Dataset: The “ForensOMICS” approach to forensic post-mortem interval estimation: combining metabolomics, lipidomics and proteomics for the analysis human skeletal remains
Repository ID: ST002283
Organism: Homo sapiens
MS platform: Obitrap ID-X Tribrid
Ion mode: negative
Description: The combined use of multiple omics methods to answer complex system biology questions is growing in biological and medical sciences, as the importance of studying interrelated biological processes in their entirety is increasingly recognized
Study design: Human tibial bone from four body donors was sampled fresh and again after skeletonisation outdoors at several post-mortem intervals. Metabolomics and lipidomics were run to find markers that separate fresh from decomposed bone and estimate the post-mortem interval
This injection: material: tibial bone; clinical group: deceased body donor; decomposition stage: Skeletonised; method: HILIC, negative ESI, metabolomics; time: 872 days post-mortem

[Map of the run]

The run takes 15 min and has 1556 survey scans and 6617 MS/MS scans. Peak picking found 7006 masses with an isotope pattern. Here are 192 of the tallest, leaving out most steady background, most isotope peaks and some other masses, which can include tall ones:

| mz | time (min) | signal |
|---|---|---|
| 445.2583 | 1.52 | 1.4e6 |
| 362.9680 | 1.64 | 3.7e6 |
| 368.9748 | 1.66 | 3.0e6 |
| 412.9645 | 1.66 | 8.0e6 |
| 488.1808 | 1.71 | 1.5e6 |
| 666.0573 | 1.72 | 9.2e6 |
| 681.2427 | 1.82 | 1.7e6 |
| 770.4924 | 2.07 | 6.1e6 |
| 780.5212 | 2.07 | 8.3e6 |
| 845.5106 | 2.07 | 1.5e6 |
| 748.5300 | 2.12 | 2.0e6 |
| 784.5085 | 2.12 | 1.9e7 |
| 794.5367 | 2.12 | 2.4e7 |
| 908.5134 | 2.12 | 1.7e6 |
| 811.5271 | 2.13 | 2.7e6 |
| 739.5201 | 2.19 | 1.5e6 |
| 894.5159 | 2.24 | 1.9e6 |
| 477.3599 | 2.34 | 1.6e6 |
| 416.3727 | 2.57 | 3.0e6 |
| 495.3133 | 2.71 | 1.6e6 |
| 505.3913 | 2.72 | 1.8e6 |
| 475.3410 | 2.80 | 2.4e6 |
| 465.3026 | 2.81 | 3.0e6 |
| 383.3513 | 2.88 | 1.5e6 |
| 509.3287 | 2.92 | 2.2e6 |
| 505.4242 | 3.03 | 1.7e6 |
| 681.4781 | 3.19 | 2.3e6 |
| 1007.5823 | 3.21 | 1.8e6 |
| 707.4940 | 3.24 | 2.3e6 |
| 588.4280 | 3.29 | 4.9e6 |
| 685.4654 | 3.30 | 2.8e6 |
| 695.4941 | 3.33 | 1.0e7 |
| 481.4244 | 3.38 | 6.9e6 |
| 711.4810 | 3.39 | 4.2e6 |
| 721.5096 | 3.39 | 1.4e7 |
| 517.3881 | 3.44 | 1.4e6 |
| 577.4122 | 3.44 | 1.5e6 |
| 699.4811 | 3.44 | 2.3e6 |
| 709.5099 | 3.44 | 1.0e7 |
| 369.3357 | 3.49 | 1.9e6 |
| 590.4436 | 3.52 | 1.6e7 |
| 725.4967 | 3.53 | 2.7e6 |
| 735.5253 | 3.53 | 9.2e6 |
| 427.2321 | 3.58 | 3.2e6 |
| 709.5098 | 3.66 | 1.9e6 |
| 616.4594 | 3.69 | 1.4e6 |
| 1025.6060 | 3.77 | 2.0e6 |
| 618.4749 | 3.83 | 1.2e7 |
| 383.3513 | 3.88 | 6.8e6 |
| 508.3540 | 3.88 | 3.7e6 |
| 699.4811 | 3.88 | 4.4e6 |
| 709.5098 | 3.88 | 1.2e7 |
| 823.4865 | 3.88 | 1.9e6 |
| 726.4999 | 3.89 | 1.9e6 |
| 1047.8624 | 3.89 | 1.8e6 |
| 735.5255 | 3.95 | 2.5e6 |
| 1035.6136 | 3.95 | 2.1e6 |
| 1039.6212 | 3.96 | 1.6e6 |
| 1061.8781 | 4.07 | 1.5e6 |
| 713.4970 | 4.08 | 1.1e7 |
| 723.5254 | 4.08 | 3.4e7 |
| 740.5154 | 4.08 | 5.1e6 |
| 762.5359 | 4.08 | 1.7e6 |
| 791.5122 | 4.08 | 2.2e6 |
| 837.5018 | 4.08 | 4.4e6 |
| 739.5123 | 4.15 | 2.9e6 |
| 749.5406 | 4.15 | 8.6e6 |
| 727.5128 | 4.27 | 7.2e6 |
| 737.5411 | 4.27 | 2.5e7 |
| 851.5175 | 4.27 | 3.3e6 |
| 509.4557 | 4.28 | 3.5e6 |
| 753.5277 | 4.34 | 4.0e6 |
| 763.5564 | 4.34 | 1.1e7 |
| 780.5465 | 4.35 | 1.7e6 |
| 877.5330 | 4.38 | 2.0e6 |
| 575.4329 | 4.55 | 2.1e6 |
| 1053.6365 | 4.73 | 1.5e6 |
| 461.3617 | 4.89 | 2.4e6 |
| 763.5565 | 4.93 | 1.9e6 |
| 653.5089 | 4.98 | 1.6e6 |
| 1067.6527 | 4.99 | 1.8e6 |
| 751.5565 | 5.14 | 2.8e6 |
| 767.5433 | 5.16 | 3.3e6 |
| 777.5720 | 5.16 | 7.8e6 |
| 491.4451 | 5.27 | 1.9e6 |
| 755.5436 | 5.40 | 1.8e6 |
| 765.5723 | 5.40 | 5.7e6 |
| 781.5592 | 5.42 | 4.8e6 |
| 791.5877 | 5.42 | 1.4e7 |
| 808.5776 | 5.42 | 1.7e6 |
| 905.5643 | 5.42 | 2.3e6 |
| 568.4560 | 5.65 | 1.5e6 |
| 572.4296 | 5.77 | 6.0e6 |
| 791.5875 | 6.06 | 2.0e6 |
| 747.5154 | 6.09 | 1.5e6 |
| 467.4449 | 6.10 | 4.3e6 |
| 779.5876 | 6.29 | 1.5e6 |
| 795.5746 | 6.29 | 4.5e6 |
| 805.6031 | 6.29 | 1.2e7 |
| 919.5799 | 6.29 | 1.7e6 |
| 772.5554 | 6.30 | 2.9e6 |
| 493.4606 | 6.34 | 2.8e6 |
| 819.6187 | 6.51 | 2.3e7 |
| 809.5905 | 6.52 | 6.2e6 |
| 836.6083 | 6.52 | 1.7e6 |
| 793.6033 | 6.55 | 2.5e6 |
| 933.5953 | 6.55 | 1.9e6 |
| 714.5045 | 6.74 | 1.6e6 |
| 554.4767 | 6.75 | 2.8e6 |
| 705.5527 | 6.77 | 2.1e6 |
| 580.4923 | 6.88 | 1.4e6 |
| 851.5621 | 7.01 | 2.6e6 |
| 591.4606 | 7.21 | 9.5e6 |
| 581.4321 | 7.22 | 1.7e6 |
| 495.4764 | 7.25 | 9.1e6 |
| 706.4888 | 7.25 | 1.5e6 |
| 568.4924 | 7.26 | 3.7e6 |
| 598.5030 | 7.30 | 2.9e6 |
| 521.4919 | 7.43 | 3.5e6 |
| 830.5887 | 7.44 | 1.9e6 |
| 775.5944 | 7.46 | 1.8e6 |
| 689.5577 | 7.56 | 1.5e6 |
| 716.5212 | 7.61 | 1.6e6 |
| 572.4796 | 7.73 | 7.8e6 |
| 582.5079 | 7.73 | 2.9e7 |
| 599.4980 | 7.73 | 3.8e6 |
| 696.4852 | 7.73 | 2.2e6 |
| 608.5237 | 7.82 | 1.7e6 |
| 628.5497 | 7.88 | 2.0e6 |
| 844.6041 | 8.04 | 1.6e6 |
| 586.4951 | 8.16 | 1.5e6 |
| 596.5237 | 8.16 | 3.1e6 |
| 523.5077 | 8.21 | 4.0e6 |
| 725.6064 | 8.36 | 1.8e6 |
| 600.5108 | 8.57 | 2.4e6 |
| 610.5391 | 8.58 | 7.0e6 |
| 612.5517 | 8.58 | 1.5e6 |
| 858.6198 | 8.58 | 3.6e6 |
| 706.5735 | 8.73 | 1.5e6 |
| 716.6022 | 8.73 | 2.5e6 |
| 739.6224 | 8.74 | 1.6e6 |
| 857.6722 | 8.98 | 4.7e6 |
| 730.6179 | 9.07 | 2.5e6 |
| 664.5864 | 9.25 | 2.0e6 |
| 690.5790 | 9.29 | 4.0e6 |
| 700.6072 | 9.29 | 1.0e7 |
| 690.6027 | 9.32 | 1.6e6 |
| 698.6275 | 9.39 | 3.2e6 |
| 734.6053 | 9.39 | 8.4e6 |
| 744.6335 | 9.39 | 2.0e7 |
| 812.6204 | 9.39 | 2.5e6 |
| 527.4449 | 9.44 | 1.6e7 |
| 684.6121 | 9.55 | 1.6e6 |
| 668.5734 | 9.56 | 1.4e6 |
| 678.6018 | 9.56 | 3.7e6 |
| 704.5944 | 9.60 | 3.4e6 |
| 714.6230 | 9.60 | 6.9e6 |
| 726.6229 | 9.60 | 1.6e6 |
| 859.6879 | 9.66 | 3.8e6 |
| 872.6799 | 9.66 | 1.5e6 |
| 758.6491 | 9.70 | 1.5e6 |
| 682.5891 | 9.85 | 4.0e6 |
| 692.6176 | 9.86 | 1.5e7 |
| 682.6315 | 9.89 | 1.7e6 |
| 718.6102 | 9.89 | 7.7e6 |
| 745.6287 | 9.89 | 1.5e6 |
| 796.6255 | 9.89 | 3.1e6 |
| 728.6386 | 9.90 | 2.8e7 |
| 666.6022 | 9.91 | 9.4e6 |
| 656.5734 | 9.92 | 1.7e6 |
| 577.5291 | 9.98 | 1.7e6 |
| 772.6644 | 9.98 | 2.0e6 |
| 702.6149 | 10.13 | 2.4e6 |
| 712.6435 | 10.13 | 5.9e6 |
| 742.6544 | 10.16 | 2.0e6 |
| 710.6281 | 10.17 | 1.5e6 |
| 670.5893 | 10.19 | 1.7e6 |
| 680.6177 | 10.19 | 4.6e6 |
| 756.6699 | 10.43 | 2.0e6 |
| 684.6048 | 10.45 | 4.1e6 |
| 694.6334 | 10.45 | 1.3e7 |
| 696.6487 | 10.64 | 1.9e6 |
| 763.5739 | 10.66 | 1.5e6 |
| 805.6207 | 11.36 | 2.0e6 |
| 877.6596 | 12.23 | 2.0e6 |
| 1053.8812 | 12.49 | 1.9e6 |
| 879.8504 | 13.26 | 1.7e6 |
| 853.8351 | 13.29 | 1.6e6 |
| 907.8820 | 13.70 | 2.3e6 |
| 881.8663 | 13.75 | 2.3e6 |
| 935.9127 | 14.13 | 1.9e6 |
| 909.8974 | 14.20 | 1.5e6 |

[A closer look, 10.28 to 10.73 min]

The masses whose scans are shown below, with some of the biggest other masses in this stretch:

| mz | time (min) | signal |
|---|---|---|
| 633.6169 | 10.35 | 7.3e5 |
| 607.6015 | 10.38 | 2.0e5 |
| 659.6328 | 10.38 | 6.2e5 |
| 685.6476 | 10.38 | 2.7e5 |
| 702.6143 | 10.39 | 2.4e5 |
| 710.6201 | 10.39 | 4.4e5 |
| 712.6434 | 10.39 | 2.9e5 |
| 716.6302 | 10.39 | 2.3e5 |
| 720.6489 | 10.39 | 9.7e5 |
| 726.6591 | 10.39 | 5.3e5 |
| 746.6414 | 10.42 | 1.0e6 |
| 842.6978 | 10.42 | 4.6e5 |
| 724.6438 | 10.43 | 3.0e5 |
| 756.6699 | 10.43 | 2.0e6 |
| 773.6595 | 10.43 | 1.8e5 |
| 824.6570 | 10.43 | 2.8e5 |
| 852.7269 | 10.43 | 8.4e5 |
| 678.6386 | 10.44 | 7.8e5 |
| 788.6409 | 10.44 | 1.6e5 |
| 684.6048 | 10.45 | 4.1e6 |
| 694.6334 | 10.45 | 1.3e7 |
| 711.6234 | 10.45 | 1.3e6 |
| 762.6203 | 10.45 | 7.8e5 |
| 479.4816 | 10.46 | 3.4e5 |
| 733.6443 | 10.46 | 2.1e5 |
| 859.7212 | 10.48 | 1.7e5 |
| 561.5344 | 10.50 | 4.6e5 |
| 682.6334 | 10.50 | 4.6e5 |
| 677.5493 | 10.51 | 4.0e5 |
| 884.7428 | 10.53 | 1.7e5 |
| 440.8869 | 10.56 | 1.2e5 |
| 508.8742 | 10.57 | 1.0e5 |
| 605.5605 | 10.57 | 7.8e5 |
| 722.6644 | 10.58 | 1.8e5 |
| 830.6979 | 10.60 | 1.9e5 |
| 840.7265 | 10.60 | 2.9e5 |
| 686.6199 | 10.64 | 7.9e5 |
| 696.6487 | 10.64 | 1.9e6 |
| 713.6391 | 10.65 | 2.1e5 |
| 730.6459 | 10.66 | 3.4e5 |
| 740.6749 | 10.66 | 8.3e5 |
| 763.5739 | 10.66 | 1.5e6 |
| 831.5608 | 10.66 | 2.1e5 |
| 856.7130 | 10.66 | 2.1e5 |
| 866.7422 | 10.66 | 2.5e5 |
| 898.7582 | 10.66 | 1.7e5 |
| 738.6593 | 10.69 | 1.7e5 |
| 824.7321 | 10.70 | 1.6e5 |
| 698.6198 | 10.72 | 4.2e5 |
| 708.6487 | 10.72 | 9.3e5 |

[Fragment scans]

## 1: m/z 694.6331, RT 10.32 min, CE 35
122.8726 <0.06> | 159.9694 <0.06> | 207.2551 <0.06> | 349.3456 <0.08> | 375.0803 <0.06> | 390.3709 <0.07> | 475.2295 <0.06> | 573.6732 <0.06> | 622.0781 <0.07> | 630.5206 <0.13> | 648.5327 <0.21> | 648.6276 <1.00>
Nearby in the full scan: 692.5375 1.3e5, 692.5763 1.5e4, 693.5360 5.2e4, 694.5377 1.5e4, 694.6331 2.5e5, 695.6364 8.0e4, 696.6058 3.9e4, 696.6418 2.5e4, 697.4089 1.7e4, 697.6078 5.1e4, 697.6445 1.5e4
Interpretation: Composition C43H84NO5-; not identified further. (p = 0.98). Likely class: Sphingolipids. This scan alone may not settle the call.
Peak assignments: 349.3456 C24H45O-; 648.6276 C42H82NO3- (loss of CH2O2)

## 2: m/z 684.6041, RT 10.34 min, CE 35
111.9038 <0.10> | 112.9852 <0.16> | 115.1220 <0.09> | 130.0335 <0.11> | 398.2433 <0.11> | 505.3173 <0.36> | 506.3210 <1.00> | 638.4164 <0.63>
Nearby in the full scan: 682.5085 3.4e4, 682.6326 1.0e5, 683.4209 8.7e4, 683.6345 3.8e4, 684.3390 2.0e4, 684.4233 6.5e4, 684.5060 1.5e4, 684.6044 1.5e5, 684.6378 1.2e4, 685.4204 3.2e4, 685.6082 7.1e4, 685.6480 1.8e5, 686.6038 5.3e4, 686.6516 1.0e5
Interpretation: Comes out with scan 1, and together they fit one molecule, C42H83NO3, as [M+HCOO]- there and [M+Cl]- here. That would make the ion C42H83ClNO3-.

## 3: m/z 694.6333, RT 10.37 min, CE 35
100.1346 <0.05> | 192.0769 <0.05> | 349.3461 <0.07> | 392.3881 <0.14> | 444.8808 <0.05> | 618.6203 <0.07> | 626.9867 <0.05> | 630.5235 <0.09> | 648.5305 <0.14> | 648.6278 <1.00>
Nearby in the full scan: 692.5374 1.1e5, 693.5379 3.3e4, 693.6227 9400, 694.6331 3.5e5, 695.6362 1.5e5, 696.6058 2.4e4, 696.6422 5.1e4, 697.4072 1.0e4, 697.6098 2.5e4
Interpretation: Composition C43H84NO5-; not identified further. This scan alone may not settle the call. (p = 0.92).
Peak assignments: 349.3461 C24H45O-; 392.3881 C26H50NO-; 648.6278 C42H82NO3- (loss of CH2O2)

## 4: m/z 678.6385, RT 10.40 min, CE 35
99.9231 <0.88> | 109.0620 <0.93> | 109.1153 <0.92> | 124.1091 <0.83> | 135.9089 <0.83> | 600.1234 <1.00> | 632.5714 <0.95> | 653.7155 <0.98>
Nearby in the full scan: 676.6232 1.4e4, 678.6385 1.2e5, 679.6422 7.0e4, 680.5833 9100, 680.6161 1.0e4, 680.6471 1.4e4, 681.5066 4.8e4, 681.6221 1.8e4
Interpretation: Ion formula probably C43H84NO4-. This scan alone may not settle the call. Much of the strong signal is not assigned to this ion.

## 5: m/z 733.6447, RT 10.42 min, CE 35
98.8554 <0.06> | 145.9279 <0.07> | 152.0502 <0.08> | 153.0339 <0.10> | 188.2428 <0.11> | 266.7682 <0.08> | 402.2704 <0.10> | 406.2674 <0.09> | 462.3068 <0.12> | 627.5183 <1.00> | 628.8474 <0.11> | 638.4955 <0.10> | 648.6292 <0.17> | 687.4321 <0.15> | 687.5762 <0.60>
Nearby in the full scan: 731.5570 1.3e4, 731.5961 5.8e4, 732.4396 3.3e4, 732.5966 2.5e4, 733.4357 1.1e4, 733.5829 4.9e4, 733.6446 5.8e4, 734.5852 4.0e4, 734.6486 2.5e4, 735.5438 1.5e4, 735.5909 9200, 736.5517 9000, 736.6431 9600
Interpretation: Formula candidates: C45H85N2O5- 0.10. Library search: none. The spectrum may be mixed.

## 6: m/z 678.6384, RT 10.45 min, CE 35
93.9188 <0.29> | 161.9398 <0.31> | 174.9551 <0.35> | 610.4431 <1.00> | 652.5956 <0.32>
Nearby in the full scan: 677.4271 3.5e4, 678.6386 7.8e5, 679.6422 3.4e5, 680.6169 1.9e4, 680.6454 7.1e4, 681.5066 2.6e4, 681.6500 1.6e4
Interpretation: Ion formula probably C43H84NO4-. This scan alone may not settle the call. Much of the strong signal is not assigned to this ion.

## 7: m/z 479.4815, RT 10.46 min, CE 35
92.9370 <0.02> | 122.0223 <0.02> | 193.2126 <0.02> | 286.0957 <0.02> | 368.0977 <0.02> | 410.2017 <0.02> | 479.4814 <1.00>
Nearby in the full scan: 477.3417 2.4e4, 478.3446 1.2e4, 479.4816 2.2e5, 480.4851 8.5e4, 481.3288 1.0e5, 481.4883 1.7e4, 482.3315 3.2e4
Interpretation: Ion formula probably C32H63O2-.

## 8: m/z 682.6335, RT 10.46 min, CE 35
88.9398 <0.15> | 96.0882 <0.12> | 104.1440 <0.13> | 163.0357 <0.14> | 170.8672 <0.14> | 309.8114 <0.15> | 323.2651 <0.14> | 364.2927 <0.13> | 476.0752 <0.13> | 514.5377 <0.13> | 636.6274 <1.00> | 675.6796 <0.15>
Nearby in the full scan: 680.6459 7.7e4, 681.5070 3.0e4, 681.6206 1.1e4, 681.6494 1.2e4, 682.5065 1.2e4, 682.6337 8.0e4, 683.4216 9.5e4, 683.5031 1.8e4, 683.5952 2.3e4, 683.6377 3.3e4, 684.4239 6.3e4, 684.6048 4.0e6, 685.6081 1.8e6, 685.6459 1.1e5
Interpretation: Ion formula probably C42H84NO5-.

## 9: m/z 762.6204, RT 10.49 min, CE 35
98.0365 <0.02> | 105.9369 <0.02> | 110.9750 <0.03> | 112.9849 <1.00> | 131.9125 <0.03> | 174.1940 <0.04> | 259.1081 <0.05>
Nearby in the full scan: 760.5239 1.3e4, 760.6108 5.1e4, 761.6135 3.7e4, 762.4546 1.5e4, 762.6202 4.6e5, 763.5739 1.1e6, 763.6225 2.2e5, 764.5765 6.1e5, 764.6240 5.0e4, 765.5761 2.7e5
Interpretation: Elutes with scan 1, and together they fit one molecule, C42H83NO3, as [M+HCOO]- there and [M+HCOO+HCOONa]- here. That would make the ion C44H85NNaO7-.
Peak assignments: 112.9849 C2H2NaO4-

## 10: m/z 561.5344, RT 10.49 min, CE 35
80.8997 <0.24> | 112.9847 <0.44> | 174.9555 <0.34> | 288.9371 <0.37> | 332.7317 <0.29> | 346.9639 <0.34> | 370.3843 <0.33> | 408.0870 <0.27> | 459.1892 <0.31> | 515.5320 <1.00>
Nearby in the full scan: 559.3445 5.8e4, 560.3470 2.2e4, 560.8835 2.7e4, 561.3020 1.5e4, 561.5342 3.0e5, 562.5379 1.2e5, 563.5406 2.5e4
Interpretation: Reads as inorganic or metal-containing ion. (p = 0.65)

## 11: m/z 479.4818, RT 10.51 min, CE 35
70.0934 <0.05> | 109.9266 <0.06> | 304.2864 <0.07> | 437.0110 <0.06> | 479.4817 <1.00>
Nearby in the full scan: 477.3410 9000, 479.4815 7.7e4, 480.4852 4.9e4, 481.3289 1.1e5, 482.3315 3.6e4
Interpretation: Ion formula probably C32H63O2-.

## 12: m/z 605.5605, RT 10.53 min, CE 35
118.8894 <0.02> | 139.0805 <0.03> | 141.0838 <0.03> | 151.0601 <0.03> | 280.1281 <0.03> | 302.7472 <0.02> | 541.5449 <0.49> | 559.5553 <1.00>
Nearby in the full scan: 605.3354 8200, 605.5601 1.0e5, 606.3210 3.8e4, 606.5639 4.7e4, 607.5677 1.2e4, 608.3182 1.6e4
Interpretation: Reads as inorganic or metal-containing ion. (p = 0.65)

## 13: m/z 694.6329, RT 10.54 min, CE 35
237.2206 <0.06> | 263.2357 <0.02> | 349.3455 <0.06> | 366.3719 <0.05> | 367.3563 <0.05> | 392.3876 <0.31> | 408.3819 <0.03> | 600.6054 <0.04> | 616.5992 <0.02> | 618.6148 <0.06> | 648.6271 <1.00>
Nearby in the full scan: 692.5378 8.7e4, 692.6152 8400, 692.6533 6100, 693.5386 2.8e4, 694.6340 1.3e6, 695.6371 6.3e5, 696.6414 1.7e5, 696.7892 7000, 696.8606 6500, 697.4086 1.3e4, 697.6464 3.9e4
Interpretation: Composition C43H84NO5-; not identified further. (p = 1.00). Likely class: Sphingolipids.
Peak assignments: 237.2206 C16H29O-; 349.3455 C24H45O-; 366.3719 C24H48NO-; 367.3563 C24H47O2-; 392.3876 C26H50NO-; 618.6148 C41H80NO2- (loss of C2H4O3); 648.6271 C42H82NO3- (loss of CH2O2)

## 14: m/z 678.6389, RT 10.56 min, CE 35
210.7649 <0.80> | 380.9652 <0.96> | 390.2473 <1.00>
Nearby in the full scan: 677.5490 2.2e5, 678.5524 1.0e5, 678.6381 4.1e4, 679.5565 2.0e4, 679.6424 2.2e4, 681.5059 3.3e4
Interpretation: Ion formula probably C43H84NO4-. This scan alone may not settle the call. The spectrum may be mixed.

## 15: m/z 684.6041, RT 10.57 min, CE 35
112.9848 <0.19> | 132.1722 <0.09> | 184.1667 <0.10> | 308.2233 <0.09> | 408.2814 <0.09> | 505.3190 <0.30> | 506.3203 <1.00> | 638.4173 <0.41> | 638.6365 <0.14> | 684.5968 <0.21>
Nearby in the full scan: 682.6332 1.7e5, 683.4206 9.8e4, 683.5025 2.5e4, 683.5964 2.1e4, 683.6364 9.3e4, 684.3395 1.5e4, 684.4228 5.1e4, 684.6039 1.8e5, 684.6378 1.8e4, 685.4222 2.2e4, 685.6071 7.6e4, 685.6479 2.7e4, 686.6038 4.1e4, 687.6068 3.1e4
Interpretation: This mass peaks at the same time as that of scan 1, and the two masses fit one molecule, C42H83NO3, as [M+HCOO]- there and [M+Cl]- here. That would make the ion C42H83ClNO3-.

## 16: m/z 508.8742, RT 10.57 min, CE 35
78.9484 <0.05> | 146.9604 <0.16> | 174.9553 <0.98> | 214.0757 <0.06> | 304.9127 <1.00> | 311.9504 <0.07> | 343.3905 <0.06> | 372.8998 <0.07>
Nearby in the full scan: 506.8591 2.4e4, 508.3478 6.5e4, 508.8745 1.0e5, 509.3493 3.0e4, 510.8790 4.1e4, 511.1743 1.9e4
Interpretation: Reads as inorganic or metal-containing ion. (p = 0.80)

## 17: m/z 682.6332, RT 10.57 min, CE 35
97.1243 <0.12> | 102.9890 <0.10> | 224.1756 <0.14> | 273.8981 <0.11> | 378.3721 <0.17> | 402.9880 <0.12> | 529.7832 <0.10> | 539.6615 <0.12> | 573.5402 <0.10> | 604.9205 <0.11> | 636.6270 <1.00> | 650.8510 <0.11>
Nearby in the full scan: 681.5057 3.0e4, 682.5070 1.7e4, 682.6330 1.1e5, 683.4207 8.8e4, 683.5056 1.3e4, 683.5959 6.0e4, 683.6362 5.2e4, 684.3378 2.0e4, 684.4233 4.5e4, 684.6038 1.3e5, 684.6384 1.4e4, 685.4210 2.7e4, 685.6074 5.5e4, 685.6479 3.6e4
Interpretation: Composition C42H84NO5-; not identified further. (p = 0.96). Likely class: Sphingolipids.
Peak assignments: 378.3721 C25H48NO-; 636.6270 C41H82NO3- (loss of CH2O2)

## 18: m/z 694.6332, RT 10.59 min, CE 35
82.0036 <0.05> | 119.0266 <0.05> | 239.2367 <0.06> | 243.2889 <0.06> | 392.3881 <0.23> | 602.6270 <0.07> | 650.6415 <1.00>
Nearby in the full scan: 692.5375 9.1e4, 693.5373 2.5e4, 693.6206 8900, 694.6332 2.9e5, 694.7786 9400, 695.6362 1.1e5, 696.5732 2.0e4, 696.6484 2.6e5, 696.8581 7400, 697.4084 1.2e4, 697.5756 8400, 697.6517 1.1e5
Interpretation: Composition C43H84NO5-; not identified further. (p = 0.97).
Peak assignments: 239.2367 C16H31O-; 392.3881 C26H50NO-; 650.6415 C42H84NO3- (loss of CO2)

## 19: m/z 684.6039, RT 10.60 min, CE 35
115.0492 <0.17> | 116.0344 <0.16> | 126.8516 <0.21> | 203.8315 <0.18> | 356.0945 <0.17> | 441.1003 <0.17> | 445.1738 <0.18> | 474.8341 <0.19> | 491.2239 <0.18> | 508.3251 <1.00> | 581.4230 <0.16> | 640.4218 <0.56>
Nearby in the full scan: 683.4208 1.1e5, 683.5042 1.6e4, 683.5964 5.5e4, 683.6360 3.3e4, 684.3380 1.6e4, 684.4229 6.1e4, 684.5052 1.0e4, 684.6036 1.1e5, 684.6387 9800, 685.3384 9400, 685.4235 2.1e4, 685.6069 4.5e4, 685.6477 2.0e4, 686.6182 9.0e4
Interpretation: This mass peaks at the same time as that of scan 1, and together they fit one molecule, C42H83NO3, as [M+HCOO]- there and [M+Cl]- here. So this ion is probably C42H83ClNO3-.

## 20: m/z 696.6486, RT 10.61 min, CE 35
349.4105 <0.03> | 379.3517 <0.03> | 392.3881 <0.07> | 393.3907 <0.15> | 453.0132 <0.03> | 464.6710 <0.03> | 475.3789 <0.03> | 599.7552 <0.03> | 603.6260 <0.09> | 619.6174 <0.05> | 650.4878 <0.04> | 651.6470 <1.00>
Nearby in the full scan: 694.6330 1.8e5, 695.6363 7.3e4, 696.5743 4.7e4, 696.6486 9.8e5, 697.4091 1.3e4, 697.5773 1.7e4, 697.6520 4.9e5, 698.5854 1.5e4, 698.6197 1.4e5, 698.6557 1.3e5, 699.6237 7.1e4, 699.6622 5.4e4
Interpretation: Ion formula probably C43H86NO5-.

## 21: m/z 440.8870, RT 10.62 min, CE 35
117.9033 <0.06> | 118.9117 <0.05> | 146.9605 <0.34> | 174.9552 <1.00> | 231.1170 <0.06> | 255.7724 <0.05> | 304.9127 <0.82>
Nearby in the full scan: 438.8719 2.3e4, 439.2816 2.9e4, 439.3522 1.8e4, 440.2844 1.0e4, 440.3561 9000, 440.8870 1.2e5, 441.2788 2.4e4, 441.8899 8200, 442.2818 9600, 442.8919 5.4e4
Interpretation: Reads as inorganic or metal-containing ion. This scan alone may not settle the call. (p = 0.78)

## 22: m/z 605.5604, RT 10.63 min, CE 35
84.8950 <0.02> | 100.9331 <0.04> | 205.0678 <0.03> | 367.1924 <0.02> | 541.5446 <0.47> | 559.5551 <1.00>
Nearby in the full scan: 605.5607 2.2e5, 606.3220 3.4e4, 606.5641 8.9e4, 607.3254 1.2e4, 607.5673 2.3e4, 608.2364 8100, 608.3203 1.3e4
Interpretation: Reads as inorganic or metal-containing ion. (p = 0.80)

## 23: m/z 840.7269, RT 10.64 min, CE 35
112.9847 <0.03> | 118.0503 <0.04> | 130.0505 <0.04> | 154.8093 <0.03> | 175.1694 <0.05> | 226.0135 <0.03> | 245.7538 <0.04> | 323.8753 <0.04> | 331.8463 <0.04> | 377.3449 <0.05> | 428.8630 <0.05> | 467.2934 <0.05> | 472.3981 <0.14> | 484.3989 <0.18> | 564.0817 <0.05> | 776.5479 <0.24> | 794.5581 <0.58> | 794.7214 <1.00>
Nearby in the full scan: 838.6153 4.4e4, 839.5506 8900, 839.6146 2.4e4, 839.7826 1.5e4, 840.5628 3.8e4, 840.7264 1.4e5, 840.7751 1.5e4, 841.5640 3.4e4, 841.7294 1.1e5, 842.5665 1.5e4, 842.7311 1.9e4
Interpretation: Ion formula probably C50H98NO8-. (p = 0.70).
Peak assignments: 130.0505 C5H8NO3-; 175.1694 C10H23O2-; 472.3981 C27H54NO5-; 484.3989 C28H54NO5-; 794.7214 C49H96NO6- (loss of CH2O2)

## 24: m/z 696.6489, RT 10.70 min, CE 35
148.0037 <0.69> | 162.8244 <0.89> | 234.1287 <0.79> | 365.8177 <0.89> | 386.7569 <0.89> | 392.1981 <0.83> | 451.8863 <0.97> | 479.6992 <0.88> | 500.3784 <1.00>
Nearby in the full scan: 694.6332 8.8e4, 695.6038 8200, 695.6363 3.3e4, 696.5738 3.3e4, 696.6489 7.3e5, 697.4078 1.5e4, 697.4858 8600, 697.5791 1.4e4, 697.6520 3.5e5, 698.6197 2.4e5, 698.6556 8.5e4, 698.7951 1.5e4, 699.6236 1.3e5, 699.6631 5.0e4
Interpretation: Ion formula probably C43H86NO5-. Much of the strong signal is not assigned to this ion.

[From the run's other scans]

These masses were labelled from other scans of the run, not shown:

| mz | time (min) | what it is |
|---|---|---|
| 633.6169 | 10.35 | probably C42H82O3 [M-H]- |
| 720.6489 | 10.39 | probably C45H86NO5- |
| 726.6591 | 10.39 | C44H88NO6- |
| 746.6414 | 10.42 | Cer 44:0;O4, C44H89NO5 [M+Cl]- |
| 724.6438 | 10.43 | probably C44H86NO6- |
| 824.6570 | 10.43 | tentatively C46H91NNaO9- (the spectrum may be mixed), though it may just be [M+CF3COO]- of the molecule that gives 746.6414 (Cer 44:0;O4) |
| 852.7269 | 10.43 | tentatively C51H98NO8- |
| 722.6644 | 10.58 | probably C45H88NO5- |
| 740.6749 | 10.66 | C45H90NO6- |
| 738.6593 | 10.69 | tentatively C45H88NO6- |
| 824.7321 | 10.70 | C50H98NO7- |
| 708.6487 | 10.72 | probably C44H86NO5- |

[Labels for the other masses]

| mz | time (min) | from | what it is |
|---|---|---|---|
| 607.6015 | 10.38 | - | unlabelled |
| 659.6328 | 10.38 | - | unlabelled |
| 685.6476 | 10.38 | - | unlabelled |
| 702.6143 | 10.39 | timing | probably [M+Cl]- of the molecule that gives 726.6591 (C42H85NO4) |
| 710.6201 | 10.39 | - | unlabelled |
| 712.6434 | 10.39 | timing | probably [M+HCOO]- of the molecule that gives 726.6591 (C42H85NO4) |
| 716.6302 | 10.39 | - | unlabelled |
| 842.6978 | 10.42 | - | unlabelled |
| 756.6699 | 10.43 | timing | probably [M+HCOO]- of the molecule that gives 746.6414 (Cer 44:0;O4) |
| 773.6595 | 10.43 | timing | probably [M+NO3]- of the molecule that gives 746.6414 (Cer 44:0;O4) |
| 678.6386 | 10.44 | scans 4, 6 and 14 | tentatively C43H84NO4- (the spectrum may be mixed) |
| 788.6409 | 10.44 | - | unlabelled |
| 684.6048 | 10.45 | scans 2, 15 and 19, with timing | probably [M+Cl]- of the molecule that gives 694.6334 (C42H83NO3) |
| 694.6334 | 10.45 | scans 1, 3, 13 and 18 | probably C43H84NO5-, which with 684.6048, 711.6234 and 762.6203 fits [M+HCOO]- of C42H83NO3 |
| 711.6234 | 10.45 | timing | probably [M+NO3]- of the molecule that gives 694.6334 (C42H83NO3) |
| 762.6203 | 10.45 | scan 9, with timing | probably [M+HCOO+HCOONa]- of the molecule that gives 694.6334 (C42H83NO3) |
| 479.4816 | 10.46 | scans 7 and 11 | tentatively C32H63O2- |
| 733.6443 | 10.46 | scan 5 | unlabelled |
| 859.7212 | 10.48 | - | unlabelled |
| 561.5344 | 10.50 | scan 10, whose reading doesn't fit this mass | unlabelled |
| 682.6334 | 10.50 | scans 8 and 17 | tentatively C42H84NO5- |
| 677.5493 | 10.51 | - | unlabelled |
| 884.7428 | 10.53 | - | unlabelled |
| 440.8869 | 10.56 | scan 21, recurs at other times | probably an inorganic or metal-containing ion (perhaps background, or a peak's tail) |
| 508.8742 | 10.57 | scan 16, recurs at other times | probably an inorganic or metal-containing ion (perhaps background, or a peak's tail) |
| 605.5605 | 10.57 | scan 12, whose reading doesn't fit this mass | unlabelled |
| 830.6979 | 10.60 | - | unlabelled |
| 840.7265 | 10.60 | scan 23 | tentatively C50H98NO8- |
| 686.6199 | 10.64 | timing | probably [M+Cl]- of the molecule that gives 696.6487 (tentatively C42H85NO3) |
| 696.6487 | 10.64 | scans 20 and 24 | tentatively C43H86NO5-, which with 686.6199 and 713.6391 fits [M+HCOO]- of C42H85NO3 |
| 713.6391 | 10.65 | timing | probably [M+NO3]- of the molecule that gives 696.6487 (tentatively C42H85NO3) |
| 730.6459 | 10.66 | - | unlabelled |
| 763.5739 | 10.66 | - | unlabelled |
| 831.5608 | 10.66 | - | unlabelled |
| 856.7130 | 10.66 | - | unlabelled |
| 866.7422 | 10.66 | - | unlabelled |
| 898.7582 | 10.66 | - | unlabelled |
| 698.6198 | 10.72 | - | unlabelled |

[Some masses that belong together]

- At 10.39 min, 3 masses probably come from one molecule, C42H85NO4: 726.6591 [M+CH3COO]-, 712.6434 [M+HCOO]- and 702.6143 [M+Cl]-.
- At 10.42 min, 3 masses probably come from one molecule, Cer 44:0;O4 (C44H89NO5): 746.6414 [M+Cl]-, 756.6699 [M+HCOO]- and 773.6595 [M+NO3]-.
- At 10.45 min, 4 masses probably come from one molecule, C42H83NO3: 694.6334 [M+HCOO]-, 684.6048 [M+Cl]-, 711.6234 [M+NO3]- and 762.6203 [M+HCOO+HCOONa]-.
- At 10.64 min, 3 masses probably come from one molecule, C42H85NO3: 696.6487 [M+HCOO]-, 686.6199 [M+Cl]- and 713.6391 [M+NO3]-.